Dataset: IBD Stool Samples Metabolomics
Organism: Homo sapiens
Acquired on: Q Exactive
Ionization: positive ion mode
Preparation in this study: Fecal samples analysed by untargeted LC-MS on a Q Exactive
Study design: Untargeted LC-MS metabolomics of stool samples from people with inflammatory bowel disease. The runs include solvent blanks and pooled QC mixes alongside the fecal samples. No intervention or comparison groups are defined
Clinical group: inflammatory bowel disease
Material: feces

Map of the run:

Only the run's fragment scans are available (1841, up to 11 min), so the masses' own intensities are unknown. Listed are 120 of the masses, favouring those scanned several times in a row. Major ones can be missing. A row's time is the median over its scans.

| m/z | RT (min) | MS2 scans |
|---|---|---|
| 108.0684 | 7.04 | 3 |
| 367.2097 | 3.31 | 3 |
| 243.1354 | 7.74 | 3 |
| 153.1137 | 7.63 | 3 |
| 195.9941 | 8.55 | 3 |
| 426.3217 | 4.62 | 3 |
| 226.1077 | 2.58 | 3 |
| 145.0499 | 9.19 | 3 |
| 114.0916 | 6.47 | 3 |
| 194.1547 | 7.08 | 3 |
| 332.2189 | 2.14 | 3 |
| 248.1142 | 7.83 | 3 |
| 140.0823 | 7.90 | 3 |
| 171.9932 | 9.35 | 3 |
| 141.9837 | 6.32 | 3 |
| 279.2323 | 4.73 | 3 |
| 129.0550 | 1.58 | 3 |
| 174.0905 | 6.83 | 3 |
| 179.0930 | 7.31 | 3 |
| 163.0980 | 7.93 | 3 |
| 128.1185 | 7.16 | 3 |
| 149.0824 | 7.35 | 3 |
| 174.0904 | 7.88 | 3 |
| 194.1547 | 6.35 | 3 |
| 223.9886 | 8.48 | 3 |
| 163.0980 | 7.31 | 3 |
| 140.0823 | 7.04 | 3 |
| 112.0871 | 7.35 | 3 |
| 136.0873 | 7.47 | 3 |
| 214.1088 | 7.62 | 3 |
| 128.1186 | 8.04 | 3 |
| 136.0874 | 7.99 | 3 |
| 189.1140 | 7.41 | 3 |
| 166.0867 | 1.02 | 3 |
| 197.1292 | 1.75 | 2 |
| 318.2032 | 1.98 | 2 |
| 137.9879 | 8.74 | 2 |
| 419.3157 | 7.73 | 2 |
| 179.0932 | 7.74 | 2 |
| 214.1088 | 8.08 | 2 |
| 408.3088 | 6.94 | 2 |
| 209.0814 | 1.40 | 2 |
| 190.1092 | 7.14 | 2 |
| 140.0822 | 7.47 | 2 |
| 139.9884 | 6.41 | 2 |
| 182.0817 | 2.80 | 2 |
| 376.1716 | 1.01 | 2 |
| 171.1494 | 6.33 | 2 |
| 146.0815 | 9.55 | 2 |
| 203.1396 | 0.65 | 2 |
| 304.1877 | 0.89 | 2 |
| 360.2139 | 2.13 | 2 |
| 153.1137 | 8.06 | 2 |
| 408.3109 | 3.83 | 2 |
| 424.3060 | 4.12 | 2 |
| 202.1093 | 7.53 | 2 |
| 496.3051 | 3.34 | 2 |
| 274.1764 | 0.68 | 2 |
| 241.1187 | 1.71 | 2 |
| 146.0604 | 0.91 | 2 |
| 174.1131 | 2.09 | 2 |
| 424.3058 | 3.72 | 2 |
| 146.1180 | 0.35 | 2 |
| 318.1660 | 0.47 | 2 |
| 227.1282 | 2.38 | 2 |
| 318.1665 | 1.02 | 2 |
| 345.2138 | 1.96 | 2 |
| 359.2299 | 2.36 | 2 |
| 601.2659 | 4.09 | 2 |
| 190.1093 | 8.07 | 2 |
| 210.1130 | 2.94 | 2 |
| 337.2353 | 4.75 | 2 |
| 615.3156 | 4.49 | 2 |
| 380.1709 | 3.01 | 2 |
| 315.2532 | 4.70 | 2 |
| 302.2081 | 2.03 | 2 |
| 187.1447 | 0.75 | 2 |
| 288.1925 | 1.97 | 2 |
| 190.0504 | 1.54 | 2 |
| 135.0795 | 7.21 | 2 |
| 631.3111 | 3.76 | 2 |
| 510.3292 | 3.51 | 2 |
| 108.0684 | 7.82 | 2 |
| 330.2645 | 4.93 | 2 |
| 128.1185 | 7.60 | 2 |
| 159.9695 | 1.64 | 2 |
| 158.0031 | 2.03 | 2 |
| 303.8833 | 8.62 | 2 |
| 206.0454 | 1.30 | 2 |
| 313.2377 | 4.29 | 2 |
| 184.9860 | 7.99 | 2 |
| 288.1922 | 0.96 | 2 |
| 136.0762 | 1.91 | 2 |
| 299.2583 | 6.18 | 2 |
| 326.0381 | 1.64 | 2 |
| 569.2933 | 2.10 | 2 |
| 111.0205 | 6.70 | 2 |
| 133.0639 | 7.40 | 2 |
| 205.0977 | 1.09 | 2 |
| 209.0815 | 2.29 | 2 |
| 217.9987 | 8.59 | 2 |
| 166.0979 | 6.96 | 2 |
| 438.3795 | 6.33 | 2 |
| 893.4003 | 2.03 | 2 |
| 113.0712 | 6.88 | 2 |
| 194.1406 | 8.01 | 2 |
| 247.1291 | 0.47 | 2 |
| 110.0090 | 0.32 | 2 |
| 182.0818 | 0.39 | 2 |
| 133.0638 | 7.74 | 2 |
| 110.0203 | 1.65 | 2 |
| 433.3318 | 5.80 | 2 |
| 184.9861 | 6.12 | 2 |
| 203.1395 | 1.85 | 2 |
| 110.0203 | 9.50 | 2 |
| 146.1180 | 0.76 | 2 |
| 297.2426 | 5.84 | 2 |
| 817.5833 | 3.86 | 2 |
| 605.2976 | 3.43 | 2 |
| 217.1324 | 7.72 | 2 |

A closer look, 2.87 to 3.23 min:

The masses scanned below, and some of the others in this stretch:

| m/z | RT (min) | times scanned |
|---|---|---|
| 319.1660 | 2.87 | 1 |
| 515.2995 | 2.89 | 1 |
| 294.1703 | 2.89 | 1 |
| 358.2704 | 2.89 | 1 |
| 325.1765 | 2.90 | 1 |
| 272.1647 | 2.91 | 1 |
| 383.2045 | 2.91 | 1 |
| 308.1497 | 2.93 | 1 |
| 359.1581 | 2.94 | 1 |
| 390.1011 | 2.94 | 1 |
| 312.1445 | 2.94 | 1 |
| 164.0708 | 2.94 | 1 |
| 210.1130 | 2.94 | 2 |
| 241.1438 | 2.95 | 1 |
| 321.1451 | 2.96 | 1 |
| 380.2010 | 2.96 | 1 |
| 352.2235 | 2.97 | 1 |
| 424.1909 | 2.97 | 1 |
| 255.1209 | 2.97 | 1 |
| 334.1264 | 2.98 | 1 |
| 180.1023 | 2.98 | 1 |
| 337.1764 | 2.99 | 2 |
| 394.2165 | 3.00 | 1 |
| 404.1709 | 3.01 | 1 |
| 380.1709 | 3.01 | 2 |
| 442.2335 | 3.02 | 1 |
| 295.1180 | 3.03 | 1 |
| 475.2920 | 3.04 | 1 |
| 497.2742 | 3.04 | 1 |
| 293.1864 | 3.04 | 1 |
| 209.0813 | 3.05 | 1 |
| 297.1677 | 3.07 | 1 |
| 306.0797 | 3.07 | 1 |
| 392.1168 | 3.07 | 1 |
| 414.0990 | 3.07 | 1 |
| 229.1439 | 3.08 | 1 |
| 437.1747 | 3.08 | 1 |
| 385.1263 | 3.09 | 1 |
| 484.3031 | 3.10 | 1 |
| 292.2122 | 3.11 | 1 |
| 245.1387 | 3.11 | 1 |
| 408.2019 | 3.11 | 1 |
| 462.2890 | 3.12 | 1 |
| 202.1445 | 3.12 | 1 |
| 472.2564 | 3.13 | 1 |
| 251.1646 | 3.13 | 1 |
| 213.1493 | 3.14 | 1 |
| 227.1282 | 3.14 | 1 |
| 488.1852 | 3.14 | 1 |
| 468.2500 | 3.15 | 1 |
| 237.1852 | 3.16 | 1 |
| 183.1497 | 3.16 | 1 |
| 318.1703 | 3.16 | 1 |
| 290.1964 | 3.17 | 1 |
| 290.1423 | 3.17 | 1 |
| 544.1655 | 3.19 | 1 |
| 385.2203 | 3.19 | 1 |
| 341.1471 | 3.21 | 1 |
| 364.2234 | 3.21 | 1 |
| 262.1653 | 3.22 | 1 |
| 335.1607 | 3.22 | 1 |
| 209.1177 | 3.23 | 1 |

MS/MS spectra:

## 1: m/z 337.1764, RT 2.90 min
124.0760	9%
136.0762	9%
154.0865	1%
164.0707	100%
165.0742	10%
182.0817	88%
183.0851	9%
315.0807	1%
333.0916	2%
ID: Ion C17H25N2O5+, likely [M+H]+ of C17H24N2O5; structure open. A better scan would help confirm this.
Peaks: 124.0760 = C7H10NO+; 136.0762 = C8H10NO+; 164.0707 = C9H10NO2+; 182.0817 = C9H12NO3+

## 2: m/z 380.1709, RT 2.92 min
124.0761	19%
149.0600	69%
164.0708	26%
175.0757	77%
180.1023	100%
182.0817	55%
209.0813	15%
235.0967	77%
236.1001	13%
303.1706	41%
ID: Ion formula probably C19H26NO7+.
Peaks: 149.0600 = C9H9O2+; 164.0708 = C9H10NO2+; 175.0757 = C11H11O2+; 180.1023 = C10H14NO2+; 182.0817 = C9H12NO3+; 209.0813 = C11H13O4+; 235.0967 = C13H15O4+

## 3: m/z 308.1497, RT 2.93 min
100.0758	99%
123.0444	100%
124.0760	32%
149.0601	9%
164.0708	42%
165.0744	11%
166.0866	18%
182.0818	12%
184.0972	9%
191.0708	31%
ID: Composition C16H22NO5+; not identified further.
Peaks: 100.0758 = C5H10NO+; 123.0444 = C7H7O2+; 124.0760 = C7H10NO+; 149.0601 = C9H9O2+; 164.0708 = C9H10NO2+; 166.0866 = C9H12NO2+; 182.0818 = C9H12NO3+; 184.0972 = C9H14NO3+; 191.0708 = C11H11O3+

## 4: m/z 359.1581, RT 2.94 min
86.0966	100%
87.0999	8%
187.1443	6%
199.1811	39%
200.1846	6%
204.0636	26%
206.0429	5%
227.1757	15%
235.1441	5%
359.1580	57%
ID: Appears at about the same time as scan 1, and the two masses fit one molecule, C17H24N2O5, as [M+H]+ there and [M+Na]+ here. That would make the ion C17H24N2NaO5+.
Peaks: 86.0966 = C5H12N+; 187.1443 = C9H19N2O2+; 204.0636 = C9H11NNaO3+; 206.0429 = C8H9NNaO4+; 235.1441 = C13H19N2O2+; 359.1580 = C17H24N2NaO5+ precursor

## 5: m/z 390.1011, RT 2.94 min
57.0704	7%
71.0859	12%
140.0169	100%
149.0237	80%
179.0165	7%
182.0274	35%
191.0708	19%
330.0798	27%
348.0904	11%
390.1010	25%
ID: Ion C19H20NO6S+, likely [M+H]+ of C19H19NO6S; structure open.
Peaks: 57.0704 = C4H9+; 71.0859 = C5H11+; 140.0169 = C6H6NOS+; 149.0237 = C8H5O3+; 179.0165 = C9H7O2S+; 182.0274 = C8H8NO2S+; 191.0708 = C11H11O3+; 330.0798 = C17H16NO4S+; 348.0904 = C17H18NO5S+; 390.1010 = C19H20NO6S+ precursor

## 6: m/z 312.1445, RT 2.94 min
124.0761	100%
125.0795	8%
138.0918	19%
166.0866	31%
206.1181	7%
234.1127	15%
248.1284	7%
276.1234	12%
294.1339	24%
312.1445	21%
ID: Composition C15H22NO6+; not identified further.
Peaks: 124.0761 = C7H10NO+; 138.0918 = C8H12NO+; 166.0866 = C9H12NO2+; 206.1181 = C12H16NO2+; 234.1127 = C13H16NO3+; 248.1284 = C14H18NO3+; 276.1234 = C15H18NO4+; 294.1339 = C15H20NO5+; 312.1445 = C15H22NO6+ precursor

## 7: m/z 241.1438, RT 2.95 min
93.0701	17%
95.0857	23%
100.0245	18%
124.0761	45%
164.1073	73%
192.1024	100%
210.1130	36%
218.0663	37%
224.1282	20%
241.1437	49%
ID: Ion C13H21O4+, likely [M+H]+ of C13H20O4; structure open. Much of the strong signal is not assigned to this ion.

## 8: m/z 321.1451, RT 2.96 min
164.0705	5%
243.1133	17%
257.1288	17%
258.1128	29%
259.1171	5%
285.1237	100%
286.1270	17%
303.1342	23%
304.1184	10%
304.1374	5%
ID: Ion C16H21N2O5+, likely [M+H]+ of C16H20N2O5; structure open.
Peaks: 164.0705 = C9H10NO2+; 243.1133 = C14H15N2O2+; 257.1288 = C15H17N2O2+; 258.1128 = C15H16NO3+; 285.1237 = C16H17N2O3+; 303.1342 = C16H19N2O4+; 304.1184 = C16H18NO5+

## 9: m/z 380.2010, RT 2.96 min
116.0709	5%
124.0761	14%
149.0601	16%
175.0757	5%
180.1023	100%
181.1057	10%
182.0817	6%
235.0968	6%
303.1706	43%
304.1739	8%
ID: By mass alone: 124.0761 C7H10NO+, 116.0709 C5H10NO2+. Ranked ion formulas (unconfirmed): C19H30N3O3S+, score 0.48. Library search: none.

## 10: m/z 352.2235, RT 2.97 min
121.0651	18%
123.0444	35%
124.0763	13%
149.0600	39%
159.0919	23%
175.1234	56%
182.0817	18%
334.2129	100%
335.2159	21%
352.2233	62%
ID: Ion formula probably C18H30N3O4+. This spectrum alone may not be enough to confirm it.
Peaks: 121.0651 = C8H9O+; 123.0444 = C7H7O2+; 124.0763 = C7H10NO+; 149.0600 = C9H9O2+; 159.0919 = C10H11N2+; 175.1234 = C11H15N2+; 182.0817 = C9H12NO3+; 334.2129 = C18H28N3O3+; 352.2233 = C18H30N3O4+ precursor
Ranked candidates for C18H29N3O4 [M+H]+: CC(=O)NCCCCNCCCNC(=O)CCc1ccc(O)c(O)c1 (in silico) (0.07); CC(=O)NCCCNCCCCNC(=O)CCc1ccc(O)c(O)c1 (in silico) (0.03); something else (0.90)

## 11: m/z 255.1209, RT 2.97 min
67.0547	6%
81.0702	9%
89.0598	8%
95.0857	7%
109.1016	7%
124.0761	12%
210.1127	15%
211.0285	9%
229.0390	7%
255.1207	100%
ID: By mass alone: 124.0761 C7H10NO+, 109.1016 C8H13+, 95.0857 C7H11+, 89.0598 C4H9O2+, 81.0702 C6H9+, 67.0547 C5H7+. Formula: undetermined. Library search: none.

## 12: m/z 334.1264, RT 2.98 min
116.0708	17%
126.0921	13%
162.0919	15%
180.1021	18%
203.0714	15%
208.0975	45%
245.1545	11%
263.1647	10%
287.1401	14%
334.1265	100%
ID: Ion formula probably C15H21NNaO6+.
Peaks: 116.0708 = C5H10NO2+; 126.0921 = C7H12NO+; 162.0919 = C10H12NO+; 180.1021 = C10H14NO2+; 203.0714 = C12H11O3+; 208.0975 = C11H14NO3+; 334.1265 = C15H21NNaO6+ precursor

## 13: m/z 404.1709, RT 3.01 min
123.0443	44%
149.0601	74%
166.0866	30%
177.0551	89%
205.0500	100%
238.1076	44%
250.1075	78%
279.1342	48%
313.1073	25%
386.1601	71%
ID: Composition C21H26NO7+; not identified further.
Peaks: 123.0443 = C7H7O2+; 149.0601 = C9H9O2+; 166.0866 = C9H12NO2+; 177.0551 = C10H9O3+; 205.0500 = C11H9O4+; 238.1076 = C12H16NO4+; 250.1075 = C13H16NO4+; 313.1073 = C18H17O5+; 386.1601 = C21H24NO6+

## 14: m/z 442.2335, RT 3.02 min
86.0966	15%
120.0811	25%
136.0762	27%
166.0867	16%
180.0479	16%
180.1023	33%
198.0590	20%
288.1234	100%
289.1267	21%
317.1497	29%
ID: Tentatively Tyr-Phe-Leu, CC(C)CC(NC(=O)C(Cc1ccccc1)NC(=O)C(N)Cc1ccc(O)cc1)C(=O)O or a related isomer (C24H31N3O5, [M+H]+).
Peaks: 86.0966 = C5H12N+; 120.0811 = C8H10N+; 136.0762 = C8H10NO+; 166.0867 = C9H12NO2+; 180.1023 = C10H14NO2+; 288.1234 = C16H18NO4+; 317.1497 = C17H21N2O4+
Ranked candidates for C24H31N3O5 [M+H]+: Tyr-Phe-Leu, CC(C)CC(NC(=O)C(Cc1ccccc1)NC(=O)C(N)Cc1ccc(O)cc1)C(=O)O (0.09); Tyr-Leu-Phe, CC(C)CC(NC(=O)C(N)Cc1ccc(O)cc1)C(=O)NC(Cc1ccccc1)C(=O)O (0.08); Phe-Tyr-Leu, CC(C)CC(NC(=O)C(Cc1ccc(O)cc1)NC(=O)C(N)Cc1ccccc1)C(=O)O (0.06); Leu-Tyr-Phe, CC(C)CC(N)C(=O)NC(Cc1ccc(O)cc1)C(=O)NC(Cc1ccccc1)C(=O)O (0.05); something else (0.72)

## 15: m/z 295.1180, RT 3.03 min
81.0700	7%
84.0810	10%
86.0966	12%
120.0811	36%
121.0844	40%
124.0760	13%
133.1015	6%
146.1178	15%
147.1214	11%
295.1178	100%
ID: By mass alone: 146.1178 C7H16NO2+, 133.1015 C10H13+, 124.0760 C7H10NO+, 120.0811 C8H10N+, 86.0966 C5H12N+, 84.0810 C5H10N+, 81.0700 C6H9+. Formula: undetermined. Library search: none.

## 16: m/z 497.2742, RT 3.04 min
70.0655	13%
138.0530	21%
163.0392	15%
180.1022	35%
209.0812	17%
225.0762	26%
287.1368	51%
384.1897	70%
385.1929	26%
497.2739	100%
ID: Ion C25H38N4NaO5+, likely [M+Na]+ of C25H38N4O5; structure open.
Peaks: 70.0655 = C4H8N+; 138.0530 = C5H9NNaO2+; 163.0392 = C9H7O3+; 180.1022 = C10H14NO2+; 225.0762 = C11H13O5+; 287.1368 = C14H20N2NaO3+; 384.1897 = C19H27N3NaO4+; 497.2739 = C25H38N4NaO5+ precursor
Ranked candidates for C25H38N4O5 [M+Na]+: CCC(C)C(NC(=O)C1CCCN1C(=O)C(Cc1ccccc1)NC(=O)C(N)C(C)C)C(=O)O (in silico) (0.07); CC(C)CC(NC(=O)C1CCCN1C(=O)C(Cc1ccccc1)NC(=O)C(N)C(C)C)C(=O)O (in silico) (0.06); something else (0.87)

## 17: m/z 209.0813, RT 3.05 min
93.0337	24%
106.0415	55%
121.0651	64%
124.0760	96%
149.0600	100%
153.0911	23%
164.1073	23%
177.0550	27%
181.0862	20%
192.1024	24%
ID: Composition C11H13O4+; not identified further.
Peaks: 93.0337 = C6H5O+; 106.0415 = C7H6O+•; 121.0651 = C8H9O+; 149.0600 = C9H9O2+; 153.0911 = C9H13O2+; 177.0550 = C10H9O3+; 181.0862 = C10H13O3+

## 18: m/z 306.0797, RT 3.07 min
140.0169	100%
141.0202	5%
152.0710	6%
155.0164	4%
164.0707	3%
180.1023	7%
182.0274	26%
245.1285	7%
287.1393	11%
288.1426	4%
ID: Ranked ion formulas (unconfirmed): C15H16NO4S+, score 0.81. The first would be C15H15NO4S as [M+H]+. If C15H16NO4S+: fragments: 182.0274 C8H8NO2S+, 155.0164 C7H7O2S+, 152.0710 C8H10NO2+, 140.0169 C6H6NOS+. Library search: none.

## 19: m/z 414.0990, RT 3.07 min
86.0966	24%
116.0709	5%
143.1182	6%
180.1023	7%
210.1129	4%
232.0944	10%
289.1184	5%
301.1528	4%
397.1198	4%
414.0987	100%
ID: By mass alone: 143.1182 C7H15N2O+, 116.0709 C5H10NO2+, 86.0966 C5H12N+. Formula: undetermined. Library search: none.

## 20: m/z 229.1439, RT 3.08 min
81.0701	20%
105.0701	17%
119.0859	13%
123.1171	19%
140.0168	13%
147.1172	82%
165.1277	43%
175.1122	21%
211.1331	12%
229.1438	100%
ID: Level 3: C12H20O4 | [M+H]+ | FA 12:2;O2 or isomer.
Peaks: 81.0701 = C6H9+; 105.0701 = C8H9+; 119.0859 = C9H11+; 123.1171 = C9H15+; 147.1172 = C11H15+; 165.1277 = C11H17O+; 175.1122 = C12H15O+; 229.1438 = C12H21O4+ precursor

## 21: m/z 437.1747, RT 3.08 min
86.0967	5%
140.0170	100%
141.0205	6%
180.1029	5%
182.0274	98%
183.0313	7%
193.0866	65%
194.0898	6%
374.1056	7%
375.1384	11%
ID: Ranked ion formulas (unconfirmed): C21H29N2O6S+, score 0.72. The first would be C21H28N2O6S as [M+H]+. If C21H29N2O6S+: fragments: 375.1384 C19H23N2O4S+, 374.1056 C19H20NO5S+, 193.0866 C11H13O3+, 182.0274 C8H8NO2S+, 180.1029 C10H14NO2+, 140.0170 C6H6NOS+, 86.0967 C5H12N+. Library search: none.

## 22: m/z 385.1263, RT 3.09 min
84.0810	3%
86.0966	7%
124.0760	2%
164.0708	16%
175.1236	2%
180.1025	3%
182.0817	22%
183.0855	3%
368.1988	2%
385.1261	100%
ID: By mass alone: 124.0760 C7H10NO+, 86.0966 C5H12N+, 84.0810 C5H10N+. Formula: undetermined. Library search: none.

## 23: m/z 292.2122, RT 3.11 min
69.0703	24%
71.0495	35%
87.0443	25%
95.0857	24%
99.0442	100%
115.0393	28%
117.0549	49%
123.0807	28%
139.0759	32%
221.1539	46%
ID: A weak lead: FA 14:1;O3, C14H26O5, [M+NH4]+.
Peaks: 69.0703 = C5H9+; 71.0495 = C4H7O+; 87.0443 = C4H7O2+; 95.0857 = C7H11+; 99.0442 = C5H7O2+; 115.0393 = C5H7O3+; 117.0549 = C5H9O3+; 123.0807 = C8H11O+; 139.0759 = C8H11O2+; 221.1539 = C14H21O2+

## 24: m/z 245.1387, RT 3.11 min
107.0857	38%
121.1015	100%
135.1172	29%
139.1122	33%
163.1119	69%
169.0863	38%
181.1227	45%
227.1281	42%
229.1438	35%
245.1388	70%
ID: Level 4: C12H20O5 | [M+H]+.
Peaks: 107.0857 = C8H11+; 121.1015 = C9H13+; 135.1172 = C10H15+; 139.1122 = C9H15O+; 163.1119 = C11H15O+; 169.0863 = C9H13O3+; 181.1227 = C11H17O2+; 227.1281 = C12H19O4+; 245.1388 = C12H21O5+ precursor

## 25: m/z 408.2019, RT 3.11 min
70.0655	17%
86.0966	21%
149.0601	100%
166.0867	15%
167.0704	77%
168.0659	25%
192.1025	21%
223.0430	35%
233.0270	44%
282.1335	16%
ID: Ion formula probably C21H30NO7+.
Peaks: 70.0655 = C4H8N+; 86.0966 = C5H12N+; 149.0601 = C9H9O2+; 166.0867 = C9H12NO2+; 167.0704 = C9H11O3+; 168.0659 = C8H10NO3+; 192.1025 = C11H14NO2+; 282.1335 = C14H20NO5+

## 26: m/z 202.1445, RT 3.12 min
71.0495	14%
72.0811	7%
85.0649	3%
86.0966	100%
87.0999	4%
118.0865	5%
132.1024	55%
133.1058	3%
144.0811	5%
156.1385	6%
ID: Ion C10H20NO3+, likely [M+H]+ of C10H19NO3; structure open. Likely class: Carboxylic acids and derivatives.
Peaks: 71.0495 = C4H7O+; 72.0811 = C4H10N+; 86.0966 = C5H12N+; 118.0865 = C5H12NO2+; 132.1024 = C6H14NO2+; 156.1385 = C9H18NO+

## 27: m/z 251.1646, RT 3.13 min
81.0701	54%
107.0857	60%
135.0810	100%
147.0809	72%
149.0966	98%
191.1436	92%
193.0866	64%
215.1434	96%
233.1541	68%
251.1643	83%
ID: Level 3: related to the [M+H-H2O]+ ion of 5-hydroxyculmorin, CC1(C)C(O)CCC2(C)C3C(O)CC2(C)C(O)C31, with +O -H2 (+13.9793 Da). Ion formula C15H23O3+. The link is tentative.
Peaks: 81.0701 = C6H9+; 107.0857 = C8H11+; 135.0810 = C9H11O+; 147.0809 = C10H11O+; 149.0966 = C10H13O+; 191.1436 = C13H19O+; 215.1434 = C15H19O+; 233.1541 = C15H21O2+; 251.1643 = C15H23O3+ precursor

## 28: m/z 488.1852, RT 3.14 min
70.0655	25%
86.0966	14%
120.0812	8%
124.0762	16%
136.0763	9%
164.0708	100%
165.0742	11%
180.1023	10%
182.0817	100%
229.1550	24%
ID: By mass alone: 136.0763 C8H10NO+, 124.0762 C7H10NO+, 120.0812 C8H10N+, 86.0966 C5H12N+, 70.0655 C4H8N+. Ranked ion formulas (unconfirmed): C24H30N3O6S+, score 0.46. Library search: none.

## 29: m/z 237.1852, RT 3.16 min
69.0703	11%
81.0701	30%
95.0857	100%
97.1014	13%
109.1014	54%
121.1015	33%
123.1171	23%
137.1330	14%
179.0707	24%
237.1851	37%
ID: Ion C15H25O2+, likely [M+H]+ of C15H24O2; structure open.
Peaks: 69.0703 = C5H9+; 81.0701 = C6H9+; 95.0857 = C7H11+; 97.1014 = C7H13+; 109.1014 = C8H13+; 121.1015 = C9H13+; 123.1171 = C9H15+; 137.1330 = C10H17+; 237.1851 = C15H25O2+ precursor

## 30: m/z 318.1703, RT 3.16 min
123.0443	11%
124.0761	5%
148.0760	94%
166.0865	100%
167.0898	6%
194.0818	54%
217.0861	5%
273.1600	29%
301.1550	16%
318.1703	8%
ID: Composition C18H24NO4+; not identified further.
Peaks: 123.0443 = C7H7O2+; 124.0761 = C7H10NO+; 148.0760 = C9H10NO+; 166.0865 = C9H12NO2+; 194.0818 = C10H12NO3+; 217.0861 = C13H13O3+; 318.1703 = C18H24NO4+ precursor

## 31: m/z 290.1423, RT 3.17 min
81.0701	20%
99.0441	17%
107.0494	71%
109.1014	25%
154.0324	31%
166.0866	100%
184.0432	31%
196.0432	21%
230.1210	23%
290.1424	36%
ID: Ion formula probably C13H24NO4S+.
Peaks: 81.0701 = C6H9+; 99.0441 = C5H7O2+; 107.0494 = C7H7O+; 109.1014 = C8H13+; 154.0324 = C7H8NOS+; 166.0866 = C9H12NO2+; 230.1210 = C11H20NO2S+; 290.1424 = C13H24NO4S+ precursor

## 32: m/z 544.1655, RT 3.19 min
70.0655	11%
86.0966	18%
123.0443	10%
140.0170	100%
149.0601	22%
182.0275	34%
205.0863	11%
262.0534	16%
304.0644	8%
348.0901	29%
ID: By mass alone: 123.0443 C7H7O2+, 86.0966 C5H12N+, 70.0655 C4H8N+. Formula: undetermined. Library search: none.

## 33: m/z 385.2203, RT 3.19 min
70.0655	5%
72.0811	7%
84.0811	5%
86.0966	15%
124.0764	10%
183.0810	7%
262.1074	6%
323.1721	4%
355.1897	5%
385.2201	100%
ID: By mass alone: 124.0764 C7H10NO+, 86.0966 C5H12N+, 84.0811 C5H10N+, 72.0811 C4H10N+, 70.0655 C4H8N+. Formula: undetermined. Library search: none.

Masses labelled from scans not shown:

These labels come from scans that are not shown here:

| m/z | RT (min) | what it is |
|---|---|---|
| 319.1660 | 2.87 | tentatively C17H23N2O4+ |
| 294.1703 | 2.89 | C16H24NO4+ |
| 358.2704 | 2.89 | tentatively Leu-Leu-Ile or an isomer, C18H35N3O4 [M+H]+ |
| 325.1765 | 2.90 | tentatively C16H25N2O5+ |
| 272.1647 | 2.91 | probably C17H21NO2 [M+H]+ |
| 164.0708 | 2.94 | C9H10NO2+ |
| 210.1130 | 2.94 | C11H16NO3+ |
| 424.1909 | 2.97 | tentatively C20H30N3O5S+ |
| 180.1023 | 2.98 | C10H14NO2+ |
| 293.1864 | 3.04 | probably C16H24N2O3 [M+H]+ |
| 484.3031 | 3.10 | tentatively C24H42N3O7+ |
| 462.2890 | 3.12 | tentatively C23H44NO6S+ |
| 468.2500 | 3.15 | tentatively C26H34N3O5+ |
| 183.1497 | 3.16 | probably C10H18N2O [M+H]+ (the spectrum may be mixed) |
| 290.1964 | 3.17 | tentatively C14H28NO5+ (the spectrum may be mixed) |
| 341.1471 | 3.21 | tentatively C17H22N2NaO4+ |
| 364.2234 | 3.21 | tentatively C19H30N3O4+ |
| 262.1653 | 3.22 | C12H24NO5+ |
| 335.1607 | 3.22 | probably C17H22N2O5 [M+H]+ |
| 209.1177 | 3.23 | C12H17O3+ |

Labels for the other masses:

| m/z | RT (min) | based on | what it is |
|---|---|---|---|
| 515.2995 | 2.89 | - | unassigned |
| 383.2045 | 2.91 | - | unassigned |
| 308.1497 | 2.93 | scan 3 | C16H22NO5+ |
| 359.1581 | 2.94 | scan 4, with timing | probably [M+Na]+ of the molecule that gives 337.1764 (C17H24N2O5) |
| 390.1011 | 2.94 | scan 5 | probably C19H19NO6S [M+H]+ |
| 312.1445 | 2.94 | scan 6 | C15H22NO6+ |
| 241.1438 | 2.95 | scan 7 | probably C13H20O4 [M+H]+ (the spectrum may be mixed) |
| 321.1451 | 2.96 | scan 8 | probably C16H20N2O5 [M+H]+ |
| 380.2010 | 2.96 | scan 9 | unassigned |
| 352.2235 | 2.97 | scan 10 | tentatively C18H30N3O4+ |
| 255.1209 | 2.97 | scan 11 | unassigned |
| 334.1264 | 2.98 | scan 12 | tentatively C15H21NNaO6+ |
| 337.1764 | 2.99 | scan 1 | probably C17H24N2O5 [M+H]+ |
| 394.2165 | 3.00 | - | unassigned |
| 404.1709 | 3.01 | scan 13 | C21H26NO7+ |
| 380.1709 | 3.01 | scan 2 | tentatively C19H26NO7+ |
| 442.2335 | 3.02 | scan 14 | tentatively Tyr-Phe-Leu or an isomer, C24H31N3O5 [M+H]+ |
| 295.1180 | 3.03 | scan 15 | unassigned |
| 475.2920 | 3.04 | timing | probably [M+H]+ of the molecule that gives 497.2742 (C25H38N4O5) |
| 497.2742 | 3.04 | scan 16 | probably C25H38N4O5 [M+Na]+ |
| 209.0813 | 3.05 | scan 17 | C11H13O4+ |
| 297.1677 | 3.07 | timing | probably [M+Na]+ of the molecule that gives 292.2122 (tentatively FA 14:1;O3) |
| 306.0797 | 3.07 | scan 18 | unassigned |
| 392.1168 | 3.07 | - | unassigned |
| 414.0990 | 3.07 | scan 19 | unassigned |
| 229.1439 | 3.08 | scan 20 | tentatively FA 12:2;O2 or an isomer, C12H20O4 [M+H]+ |
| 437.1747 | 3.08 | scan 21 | unassigned |
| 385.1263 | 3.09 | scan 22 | unassigned |
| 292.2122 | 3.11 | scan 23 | tentatively FA 14:1;O3, C14H26O5 [M+NH4]+ |
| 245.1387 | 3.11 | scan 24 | probably C12H20O5 [M+H]+ |
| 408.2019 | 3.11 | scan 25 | tentatively C21H30NO7+ |
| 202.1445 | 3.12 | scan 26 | probably C10H19NO3 [M+H]+ |
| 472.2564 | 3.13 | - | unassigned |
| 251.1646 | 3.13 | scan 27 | C15H23O3+ |
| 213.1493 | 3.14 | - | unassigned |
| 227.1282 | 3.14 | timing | probably [M+H-H2O]+ of the molecule that gives 245.1387 (C12H20O5) |
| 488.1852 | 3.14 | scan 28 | unassigned |
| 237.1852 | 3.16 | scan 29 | probably C15H24O2 [M+H]+ |
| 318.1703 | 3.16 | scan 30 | C18H24NO4+ |
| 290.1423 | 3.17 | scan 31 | tentatively C13H24NO4S+ |
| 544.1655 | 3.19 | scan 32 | unassigned |
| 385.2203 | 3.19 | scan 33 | unassigned |

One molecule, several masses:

- At 2.99 min, 2 masses probably come from one molecule, C17H24N2O5: 337.1764 [M+H]+ and 359.1581 [M+Na]+.
- At 3.04 min, 2 masses probably come from one molecule, C25H38N4O5: 497.2742 [M+Na]+ and 475.2920 [M+H]+.
- At 3.11 min, 2 masses probably come from one molecule, tentatively FA 14:1;O3 (C14H26O5): 292.2122 [M+NH4]+ and 297.1677 [M+Na]+.
- At 3.11 min, 2 masses probably come from one molecule, C12H20O5: 245.1387 [M+H]+ and 227.1282 [M+H-H2O]+.